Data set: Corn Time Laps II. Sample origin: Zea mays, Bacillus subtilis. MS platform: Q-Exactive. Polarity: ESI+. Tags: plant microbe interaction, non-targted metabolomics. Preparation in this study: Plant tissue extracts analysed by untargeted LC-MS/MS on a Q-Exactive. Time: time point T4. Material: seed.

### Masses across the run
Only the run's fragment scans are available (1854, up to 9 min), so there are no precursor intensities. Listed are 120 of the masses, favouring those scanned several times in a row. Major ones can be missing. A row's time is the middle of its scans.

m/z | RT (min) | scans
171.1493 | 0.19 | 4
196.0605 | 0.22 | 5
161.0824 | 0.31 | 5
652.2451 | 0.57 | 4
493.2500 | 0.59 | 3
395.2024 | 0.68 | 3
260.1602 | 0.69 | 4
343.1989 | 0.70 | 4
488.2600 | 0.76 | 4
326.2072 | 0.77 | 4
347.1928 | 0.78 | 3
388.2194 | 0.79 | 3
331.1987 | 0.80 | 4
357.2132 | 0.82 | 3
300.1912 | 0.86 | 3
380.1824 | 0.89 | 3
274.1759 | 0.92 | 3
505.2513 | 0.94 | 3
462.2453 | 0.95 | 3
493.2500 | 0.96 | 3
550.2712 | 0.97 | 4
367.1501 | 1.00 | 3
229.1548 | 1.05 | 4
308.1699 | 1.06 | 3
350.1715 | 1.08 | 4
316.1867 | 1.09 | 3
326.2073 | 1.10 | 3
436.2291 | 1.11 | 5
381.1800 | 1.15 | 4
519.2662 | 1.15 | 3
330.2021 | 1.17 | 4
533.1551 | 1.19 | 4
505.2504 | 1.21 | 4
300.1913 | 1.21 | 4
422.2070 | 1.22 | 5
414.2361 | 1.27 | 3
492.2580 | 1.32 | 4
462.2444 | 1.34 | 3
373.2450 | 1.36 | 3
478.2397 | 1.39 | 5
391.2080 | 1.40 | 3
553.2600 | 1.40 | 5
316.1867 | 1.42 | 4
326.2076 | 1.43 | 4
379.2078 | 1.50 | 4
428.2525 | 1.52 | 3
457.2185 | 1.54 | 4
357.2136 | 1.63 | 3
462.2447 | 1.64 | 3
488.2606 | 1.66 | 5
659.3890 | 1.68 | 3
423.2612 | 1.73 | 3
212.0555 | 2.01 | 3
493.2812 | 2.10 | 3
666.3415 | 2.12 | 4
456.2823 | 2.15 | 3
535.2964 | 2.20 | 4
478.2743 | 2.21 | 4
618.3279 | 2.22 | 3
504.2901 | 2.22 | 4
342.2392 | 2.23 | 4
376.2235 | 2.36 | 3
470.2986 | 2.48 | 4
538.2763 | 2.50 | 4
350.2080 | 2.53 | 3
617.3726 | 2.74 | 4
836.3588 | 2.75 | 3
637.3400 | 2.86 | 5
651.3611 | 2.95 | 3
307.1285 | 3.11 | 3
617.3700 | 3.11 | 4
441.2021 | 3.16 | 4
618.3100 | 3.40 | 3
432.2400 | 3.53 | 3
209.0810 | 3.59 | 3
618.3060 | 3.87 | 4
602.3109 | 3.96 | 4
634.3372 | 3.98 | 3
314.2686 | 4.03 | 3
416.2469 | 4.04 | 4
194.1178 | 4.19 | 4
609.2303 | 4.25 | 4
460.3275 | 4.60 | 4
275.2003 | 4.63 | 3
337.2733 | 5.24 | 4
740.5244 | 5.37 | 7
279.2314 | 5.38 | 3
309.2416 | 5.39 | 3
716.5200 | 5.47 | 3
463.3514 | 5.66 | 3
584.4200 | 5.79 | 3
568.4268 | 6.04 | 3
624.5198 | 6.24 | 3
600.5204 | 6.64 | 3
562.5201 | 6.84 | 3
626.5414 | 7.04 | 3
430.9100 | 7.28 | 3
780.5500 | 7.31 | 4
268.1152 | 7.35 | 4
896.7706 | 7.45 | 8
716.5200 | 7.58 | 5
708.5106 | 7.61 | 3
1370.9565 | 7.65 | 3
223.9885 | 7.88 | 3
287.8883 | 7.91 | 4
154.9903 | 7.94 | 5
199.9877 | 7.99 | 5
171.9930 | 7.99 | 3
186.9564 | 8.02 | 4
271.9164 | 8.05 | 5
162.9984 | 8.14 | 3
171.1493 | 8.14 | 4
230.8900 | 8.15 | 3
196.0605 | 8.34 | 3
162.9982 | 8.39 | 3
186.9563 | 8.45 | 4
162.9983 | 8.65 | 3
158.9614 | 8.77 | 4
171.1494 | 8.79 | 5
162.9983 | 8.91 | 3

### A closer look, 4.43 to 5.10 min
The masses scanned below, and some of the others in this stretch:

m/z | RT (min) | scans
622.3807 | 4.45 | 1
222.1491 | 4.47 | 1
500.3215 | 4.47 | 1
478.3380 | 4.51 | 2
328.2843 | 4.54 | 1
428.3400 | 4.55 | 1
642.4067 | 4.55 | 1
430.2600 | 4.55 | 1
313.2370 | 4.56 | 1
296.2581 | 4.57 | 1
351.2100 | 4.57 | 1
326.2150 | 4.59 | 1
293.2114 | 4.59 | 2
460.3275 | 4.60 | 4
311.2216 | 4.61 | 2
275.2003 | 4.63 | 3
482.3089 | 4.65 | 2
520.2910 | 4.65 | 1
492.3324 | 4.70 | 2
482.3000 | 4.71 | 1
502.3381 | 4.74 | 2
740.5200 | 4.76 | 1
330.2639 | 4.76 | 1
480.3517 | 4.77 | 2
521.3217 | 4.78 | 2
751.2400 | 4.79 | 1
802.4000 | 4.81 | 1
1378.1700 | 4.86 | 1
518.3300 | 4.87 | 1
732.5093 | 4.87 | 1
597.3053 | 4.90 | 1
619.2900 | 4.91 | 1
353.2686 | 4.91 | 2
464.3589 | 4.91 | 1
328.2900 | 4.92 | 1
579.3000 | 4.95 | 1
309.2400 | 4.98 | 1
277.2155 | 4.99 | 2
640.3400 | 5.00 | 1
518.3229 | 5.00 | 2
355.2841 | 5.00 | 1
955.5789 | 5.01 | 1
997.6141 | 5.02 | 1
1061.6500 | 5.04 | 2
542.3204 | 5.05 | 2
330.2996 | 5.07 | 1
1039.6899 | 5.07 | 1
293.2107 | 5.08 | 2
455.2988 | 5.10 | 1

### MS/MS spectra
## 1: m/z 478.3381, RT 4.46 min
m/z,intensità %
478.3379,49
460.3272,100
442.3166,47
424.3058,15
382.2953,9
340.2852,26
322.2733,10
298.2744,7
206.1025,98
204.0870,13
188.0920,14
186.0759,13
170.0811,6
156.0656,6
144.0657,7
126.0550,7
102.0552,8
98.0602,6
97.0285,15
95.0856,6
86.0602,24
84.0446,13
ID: C24H48NO8+; most likely C24H47NO8 as [M+H]+. No structure assigned. Confidence 0.96.
Peak assignments:
478.3379: precursor
460.3272: C24H46NO7+ (loss of H2O)
442.3166: C24H44NO6+ (loss of 2 H2O)
424.3058: C24H42NO5+ (loss of 3 H2O)
382.2953: C22H40NO4+
340.2852: C20H38NO3+
298.2744: C18H36NO2+
206.1025: C8H16NO5+
204.0870: C8H14NO5+
188.0920: C8H14NO4+
186.0759: C8H12NO4+
170.0811: C8H12NO3+
156.0656: C7H10NO3+
144.0657: C6H10NO3+
126.0550: C6H8NO2+
102.0552: C4H8NO2+
98.0602: C5H8NO+
97.0285: C5H5O2+
95.0856: C7H11+
86.0602: C4H8NO+
84.0446: C4H6NO+

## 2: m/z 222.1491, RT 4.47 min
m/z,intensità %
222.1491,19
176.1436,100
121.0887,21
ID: Ion formula C13H20NO2+; adduct and structure open. Confidence 1.00.
Peak assignments:
222.1491: precursor
176.1436: C12H18N+ (loss of CH2O2)
121.0887: C8H11N+•

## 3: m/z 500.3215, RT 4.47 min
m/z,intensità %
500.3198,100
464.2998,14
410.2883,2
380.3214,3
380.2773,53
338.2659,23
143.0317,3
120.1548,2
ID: Comes out with scan 1, and together they fit one molecule, C24H47NO8, as [M+H]+ there and [M+Na]+ here. That would make the ion C24H47NNaO8+.
Peak assignments:
500.3198: precursor
380.2773: C20H39NNaO4+
338.2659: C18H37NNaO3+
143.0317: C4H8NaO4+

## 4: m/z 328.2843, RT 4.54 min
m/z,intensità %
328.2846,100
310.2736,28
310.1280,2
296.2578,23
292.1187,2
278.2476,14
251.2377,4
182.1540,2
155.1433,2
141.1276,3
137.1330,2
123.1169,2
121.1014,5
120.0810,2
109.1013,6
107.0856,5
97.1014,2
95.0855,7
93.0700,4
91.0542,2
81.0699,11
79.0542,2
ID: Ion formula C19H38NO3+; adduct and structure open. Confidence 1.00.
Ranked candidates for C19H37NO3 [M+H]+:
methyl 12-(5-hydroxy-6-methylpiperidin-2-yl)dodecanoate, COC(=O)CCCCCCCCCCCC1CCC(O)C(C)N1 0.08
CCCCCCC(O)CC1NC1CCCCCCCC(=O)OC 0.03
something else 0.89
Peak assignments:
328.2846: precursor
310.2736: C19H36NO2+ (loss of H2O)
296.2578: C18H34NO2+ (loss of CH4O)
278.2476: C18H32NO+
251.2377: C17H31O+ (loss of C2H7NO2)
182.1540: C11H20NO+
155.1433: C10H19O+
141.1276: C9H17O+
137.1330: C10H17+
123.1169: C9H15+
121.1014: C9H13+
120.0810: C8H10N+
109.1013: C8H13+
107.0856: C8H11+
97.1014: C7H13+
95.0855: C7H11+
93.0700: C7H9+
91.0542: C7H7+
81.0699: C6H9+
79.0542: C6H7+

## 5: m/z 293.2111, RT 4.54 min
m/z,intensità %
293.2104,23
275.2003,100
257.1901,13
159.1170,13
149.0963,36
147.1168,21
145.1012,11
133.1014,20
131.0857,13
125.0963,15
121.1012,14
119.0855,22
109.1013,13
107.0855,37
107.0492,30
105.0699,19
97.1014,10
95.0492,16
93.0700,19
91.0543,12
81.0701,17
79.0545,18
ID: Ion formula C18H29O3+; adduct and structure open. Confidence 1.00. Class: Fatty Acyls.
Peak assignments:
293.2104: precursor
275.2003: C18H27O2+ (loss of H2O)
257.1901: C18H25O+ (loss of 2 H2O)
159.1170: C12H15+
149.0963: C10H13O+
147.1168: C11H15+
145.1012: C11H13+
133.1014: C10H13+
131.0857: C10H11+
125.0963: C8H13O+
121.1012: C9H13+
119.0855: C9H11+
109.1013: C8H13+
107.0855: C8H11+
107.0492: C7H7O+
105.0699: C8H9+
97.1014: C7H13+
95.0492: C6H7O+
93.0700: C7H9+
91.0543: C7H7+
81.0701: C6H9+
79.0545: C6H7+

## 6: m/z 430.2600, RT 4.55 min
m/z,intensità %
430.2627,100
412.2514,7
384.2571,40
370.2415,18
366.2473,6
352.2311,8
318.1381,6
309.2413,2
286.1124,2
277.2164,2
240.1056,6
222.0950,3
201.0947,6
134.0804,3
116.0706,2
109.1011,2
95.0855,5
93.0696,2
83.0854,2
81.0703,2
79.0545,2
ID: C22H40NO5S+; most likely C22H39NO5S as [M+H]+. No structure assigned. Confidence 0.73.
Peak assignments:
430.2627: precursor
412.2514: C22H38NO4S+ (loss of H2O)
384.2571: C21H38NO3S+ (loss of CH2O2)
370.2415: C20H36NO3S+ (loss of C2H4O2)
366.2473: C21H36NO2S+ (loss of CH2O2 + H2O)
352.2311: C20H34NO2S+ (loss of C2H6O3)
318.1381: C14H24NO5S+
309.2413: C19H33O3+
286.1124: C13H20NO4S+
277.2164: C18H29O2+
240.1056: C12H18NO2S+
222.0950: C12H16NOS+
201.0947: C10H17O2S+
134.0804: C5H12NO3+
116.0706: C5H10NO2+
109.1011: C8H13+
95.0855: C7H11+
93.0696: C7H9+
83.0854: C6H11+
81.0703: C6H9+
79.0545: C6H7+

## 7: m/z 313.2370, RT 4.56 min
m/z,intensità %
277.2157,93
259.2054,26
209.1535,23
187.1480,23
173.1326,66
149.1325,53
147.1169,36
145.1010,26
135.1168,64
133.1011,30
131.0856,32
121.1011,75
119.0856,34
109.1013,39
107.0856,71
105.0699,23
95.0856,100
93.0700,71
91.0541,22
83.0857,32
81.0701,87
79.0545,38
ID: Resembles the [M+H]+ spectrum of PGE1 alcohol (CCCCCC(O)C=CC1C(O)CC(=O)C1CCCCCCCO, m/z 341.2686); the precursor differs by -C2H4. Formula C18H32O4, [M+H]+. The formula is firmer than the structure.
Peak assignments:
277.2157: C18H29O2+ (loss of 2 H2O)
259.2054: C18H27O+ (loss of 3 H2O)
149.1325: C11H17+
147.1169: C11H15+
135.1168: C10H15+
133.1011: C10H13+
131.0856: C10H11+
121.1011: C9H13+
119.0856: C9H11+
109.1013: C8H13+
107.0856: C8H11+
105.0699: C8H9+
95.0856: C7H11+
93.0700: C7H9+
91.0541: C7H7+
83.0857: C6H11+
81.0701: C6H9+
79.0545: C6H7+

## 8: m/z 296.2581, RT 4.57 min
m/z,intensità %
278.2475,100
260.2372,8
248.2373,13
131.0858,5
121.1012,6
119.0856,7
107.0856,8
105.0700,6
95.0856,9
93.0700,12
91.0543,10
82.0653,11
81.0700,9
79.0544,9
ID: Ion formula C18H34NO2+; adduct and structure open. Confidence 1.00.
Peak assignments:
278.2475: C18H32NO+ (loss of H2O)
260.2372: C18H30N+ (loss of 2 H2O)
248.2373: C17H30N+ (loss of CH4O2)
131.0858: C10H11+
121.1012: C9H13+
119.0856: C9H11+
107.0856: C8H11+
105.0700: C8H9+
95.0856: C7H11+
93.0700: C7H9+
91.0543: C7H7+
82.0653: C5H8N+
81.0700: C6H9+
79.0544: C6H7+

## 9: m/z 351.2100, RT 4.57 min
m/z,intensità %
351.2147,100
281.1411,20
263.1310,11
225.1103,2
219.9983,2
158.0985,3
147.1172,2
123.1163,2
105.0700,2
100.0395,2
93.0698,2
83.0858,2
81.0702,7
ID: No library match. No confident formula. Low-mass fragments fit 147.1172 C11H15+, 123.1163 C9H15+, 105.0700 C8H9+, 100.0395 C4H6NO2+, 93.0698 C7H9+, 83.0858 C6H11+, 81.0702 C6H9+.

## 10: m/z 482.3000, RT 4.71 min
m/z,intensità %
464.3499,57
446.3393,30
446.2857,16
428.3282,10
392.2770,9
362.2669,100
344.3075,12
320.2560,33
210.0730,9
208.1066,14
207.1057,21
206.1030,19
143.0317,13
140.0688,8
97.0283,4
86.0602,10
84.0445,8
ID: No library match. No confident formula. Low-mass fragments fit 86.0602 C4H8NO+, 84.0445 C4H6NO+.

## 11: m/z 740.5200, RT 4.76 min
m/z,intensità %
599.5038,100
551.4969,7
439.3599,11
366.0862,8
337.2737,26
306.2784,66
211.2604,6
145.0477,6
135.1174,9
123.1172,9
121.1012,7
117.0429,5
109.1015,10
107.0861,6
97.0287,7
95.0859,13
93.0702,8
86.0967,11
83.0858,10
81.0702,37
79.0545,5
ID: Lipid: PE 36:4 (C41H74NO8P, [M+H]+).
Peak assignments:
599.5038: C39H67O4+
337.2737: C21H37O3+
306.2784: C20H36NO+
135.1174: C10H15+
123.1172: C9H15+
121.1012: C9H13+
109.1015: C8H13+
107.0861: C8H11+
97.0287: C5H5O2+
95.0859: C7H11+
93.0702: C7H9+
83.0858: C6H11+
81.0702: C6H9+
79.0545: C6H7+

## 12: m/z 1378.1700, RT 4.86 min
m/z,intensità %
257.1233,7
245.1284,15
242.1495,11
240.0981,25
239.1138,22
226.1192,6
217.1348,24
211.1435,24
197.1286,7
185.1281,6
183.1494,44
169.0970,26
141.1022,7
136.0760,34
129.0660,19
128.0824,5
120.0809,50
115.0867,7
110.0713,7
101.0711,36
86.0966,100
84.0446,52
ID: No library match. No confident formula. Low-mass fragments fit 136.0760 C8H10NO+, 129.0660 C5H9N2O2+, 120.0809 C8H10N+, 115.0867 C5H11N2O+, 110.0713 C5H8N3+, 101.0711 C4H9N2O+, 86.0966 C5H12N+, 84.0446 C4H6NO+. Often a marker: 136.0760 (tyrosine immonium), 120.0809 (phenylalanine immonium), 86.0966 (leucine or isoleucine immonium); isomers are possible.

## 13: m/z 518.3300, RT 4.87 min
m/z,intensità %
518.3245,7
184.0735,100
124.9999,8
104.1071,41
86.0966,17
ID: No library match. Tentative formulas, best first: C24H49NNaO9+ 0.22. Low-mass fragments fit 104.1071 C5H14NO+, 86.0966 C5H12N+. Often a marker: 104.1071 (choline); isomers are possible.

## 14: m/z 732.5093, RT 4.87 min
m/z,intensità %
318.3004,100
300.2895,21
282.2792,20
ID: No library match. Tentative formulas, best first: C35H74NO14+ 0.34.

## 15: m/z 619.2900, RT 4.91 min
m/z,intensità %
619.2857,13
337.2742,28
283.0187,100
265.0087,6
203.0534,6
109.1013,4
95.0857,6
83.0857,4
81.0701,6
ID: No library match. No confident formula. Low-mass fragments fit 95.0857 C7H11+, 81.0701 C6H9+.

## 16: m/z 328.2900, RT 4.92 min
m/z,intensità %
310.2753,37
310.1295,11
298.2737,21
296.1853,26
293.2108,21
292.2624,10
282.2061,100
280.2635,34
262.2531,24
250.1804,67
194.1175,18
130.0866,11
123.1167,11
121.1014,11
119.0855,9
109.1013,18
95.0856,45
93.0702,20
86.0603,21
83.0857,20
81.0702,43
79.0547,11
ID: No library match. No confident formula. Low-mass fragments fit 123.1167 C9H15+, 121.1014 C9H13+, 119.0855 C9H11+, 109.1013 C8H13+, 95.0856 C7H11+, 93.0702 C7H9+, 86.0603 C4H8NO+, 83.0857 C6H11+, 81.0702 C6H9+, 79.0547 C6H7+.

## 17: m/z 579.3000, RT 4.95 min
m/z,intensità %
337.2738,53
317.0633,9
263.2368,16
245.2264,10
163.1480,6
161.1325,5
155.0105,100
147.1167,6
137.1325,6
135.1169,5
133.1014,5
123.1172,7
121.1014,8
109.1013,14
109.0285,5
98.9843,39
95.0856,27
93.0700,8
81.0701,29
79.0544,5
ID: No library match. Tentative formulas, best first: C31H49O6P2+ 0.64. Under C31H49O6P2+: assigned ions: 337.2738 C21H37O3+, 263.2368 C18H31O+, 245.2264 C18H29+, 163.1480 C12H19+, 161.1325 C12H17+, 147.1167 C11H15+, 137.1325 C10H17+, 135.1169 C10H15+, 133.1014 C10H13+, 123.1172 C9H15+, 121.1014 C9H13+, 109.1013 C8H13+, 109.0285 C6H5O2+, 95.0856 C7H11+, 93.0700 C7H9+, 81.0701 C6H9+, 79.0544 C6H7+.

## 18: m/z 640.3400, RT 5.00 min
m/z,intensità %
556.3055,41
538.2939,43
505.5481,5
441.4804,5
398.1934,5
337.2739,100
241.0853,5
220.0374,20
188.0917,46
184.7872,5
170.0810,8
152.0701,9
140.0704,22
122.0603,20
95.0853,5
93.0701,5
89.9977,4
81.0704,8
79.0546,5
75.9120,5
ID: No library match. No confident formula. Low-mass fragments fit 122.0603 C7H8NO+, 95.0853 C7H11+, 93.0701 C7H9+, 81.0704 C6H9+, 79.0546 C6H7+.

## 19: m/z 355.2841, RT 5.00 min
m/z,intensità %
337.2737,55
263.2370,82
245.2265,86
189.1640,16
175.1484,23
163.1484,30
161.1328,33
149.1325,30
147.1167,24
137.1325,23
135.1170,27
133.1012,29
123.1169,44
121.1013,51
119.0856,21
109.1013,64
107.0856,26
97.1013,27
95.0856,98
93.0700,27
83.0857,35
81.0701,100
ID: C21H39O4+; most likely C21H38O4 as [M+H]+. No structure assigned. Confidence 0.96.
Peak assignments:
337.2737: C21H37O3+ (loss of H2O)
263.2370: C18H31O+ (loss of C3H8O3)
245.2265: C18H29+
189.1640: C14H21+
175.1484: C13H19+
163.1484: C12H19+
161.1328: C12H17+
149.1325: C11H17+
147.1167: C11H15+
137.1325: C10H17+
135.1170: C10H15+
133.1012: C10H13+
123.1169: C9H15+
121.1013: C9H13+
119.0856: C9H11+
109.1013: C8H13+
107.0856: C8H11+
97.1013: C7H13+
95.0856: C7H11+
93.0700: C7H9+
83.0857: C6H11+
81.0701: C6H9+

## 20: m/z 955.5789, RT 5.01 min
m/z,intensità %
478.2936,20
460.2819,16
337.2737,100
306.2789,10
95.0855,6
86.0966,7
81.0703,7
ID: Best ion formula, uncertain: C46H89N2O14P2+. Confidence 0.66. Class: Glycerophospholipids.
Peak assignments:
460.2819: C23H43NO6P+
337.2737: C21H37O3+
306.2789: C20H36NO+
95.0855: C7H11+
86.0966: C5H12N+
81.0703: C6H9+

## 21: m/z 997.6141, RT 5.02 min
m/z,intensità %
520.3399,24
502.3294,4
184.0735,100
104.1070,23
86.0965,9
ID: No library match. No confident formula. Low-mass fragments fit 104.1070 C5H14NO+, 86.0965 C5H12N+. Often a marker: 104.1070 (choline); isomers are possible.

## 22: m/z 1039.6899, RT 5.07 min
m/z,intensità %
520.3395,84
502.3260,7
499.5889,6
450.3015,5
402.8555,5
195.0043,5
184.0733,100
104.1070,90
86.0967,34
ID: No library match. No confident formula. Low-mass fragments fit 104.1070 C5H14NO+, 86.0967 C5H12N+. Often a marker: 104.1070 (choline); isomers are possible.

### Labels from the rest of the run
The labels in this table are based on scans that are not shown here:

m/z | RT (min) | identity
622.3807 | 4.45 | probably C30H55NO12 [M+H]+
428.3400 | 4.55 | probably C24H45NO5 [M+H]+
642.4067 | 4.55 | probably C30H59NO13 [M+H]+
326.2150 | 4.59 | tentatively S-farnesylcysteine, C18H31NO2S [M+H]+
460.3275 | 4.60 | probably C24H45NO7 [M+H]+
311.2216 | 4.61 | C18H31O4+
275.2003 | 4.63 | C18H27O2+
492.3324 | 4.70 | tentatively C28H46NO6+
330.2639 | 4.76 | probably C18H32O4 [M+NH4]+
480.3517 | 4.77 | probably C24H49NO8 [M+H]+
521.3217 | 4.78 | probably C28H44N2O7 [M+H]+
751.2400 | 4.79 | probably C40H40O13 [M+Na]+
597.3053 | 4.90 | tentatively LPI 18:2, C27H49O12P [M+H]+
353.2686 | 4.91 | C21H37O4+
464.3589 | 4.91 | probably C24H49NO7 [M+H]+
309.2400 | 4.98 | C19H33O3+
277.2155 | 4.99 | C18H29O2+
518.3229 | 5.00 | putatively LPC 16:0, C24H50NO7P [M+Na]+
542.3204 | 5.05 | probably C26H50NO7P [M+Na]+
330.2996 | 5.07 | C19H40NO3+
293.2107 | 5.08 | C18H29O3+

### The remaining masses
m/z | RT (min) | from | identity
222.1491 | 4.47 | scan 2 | C13H20NO2+
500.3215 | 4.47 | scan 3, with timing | probably [M+Na]+ of the molecule that gives 478.3380 (C24H47NO8)
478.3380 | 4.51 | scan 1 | probably C24H47NO8 [M+H]+
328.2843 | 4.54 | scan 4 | C19H38NO3+
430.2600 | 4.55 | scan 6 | probably C22H39NO5S [M+H]+
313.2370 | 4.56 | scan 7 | probably C18H32O4 [M+H]+
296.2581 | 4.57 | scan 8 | C18H34NO2+
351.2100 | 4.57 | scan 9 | unknown
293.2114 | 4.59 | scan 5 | C18H29O3+
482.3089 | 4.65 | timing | probably [M+Na]+ of the molecule that gives 460.3275 (C24H45NO7)
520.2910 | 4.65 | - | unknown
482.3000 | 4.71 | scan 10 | unknown
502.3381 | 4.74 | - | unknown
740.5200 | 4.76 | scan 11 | PE 36:4, C41H74NO8P [M+H]+
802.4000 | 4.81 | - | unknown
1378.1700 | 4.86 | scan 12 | unknown
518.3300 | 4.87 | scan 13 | unknown
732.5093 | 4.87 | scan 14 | unknown
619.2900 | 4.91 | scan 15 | unknown
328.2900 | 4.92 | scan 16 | unknown
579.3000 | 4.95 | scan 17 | unknown
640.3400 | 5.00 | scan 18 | unknown
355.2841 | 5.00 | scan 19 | probably C21H38O4 [M+H]+
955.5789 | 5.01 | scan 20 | tentatively C46H89N2O14P2+
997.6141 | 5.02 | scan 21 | unknown
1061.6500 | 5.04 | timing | probably [2M+Na]+ of the molecule that gives 542.3204 (C26H50NO7P)
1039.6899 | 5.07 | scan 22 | unknown
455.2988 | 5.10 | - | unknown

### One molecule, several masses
- At 4.51 min, 2 masses probably come from one molecule, C24H47NO8: 478.3380 [M+H]+ and 500.3215 [M+Na]+.
- At 4.60 min, 2 masses probably come from one molecule, C24H45NO7: 460.3275 [M+H]+ and 482.3089 [M+Na]+.
- At 5.05 min, 2 masses probably come from one molecule, C26H50NO7P: 542.3204 [M+Na]+ and 1061.6500 [2M+Na]+.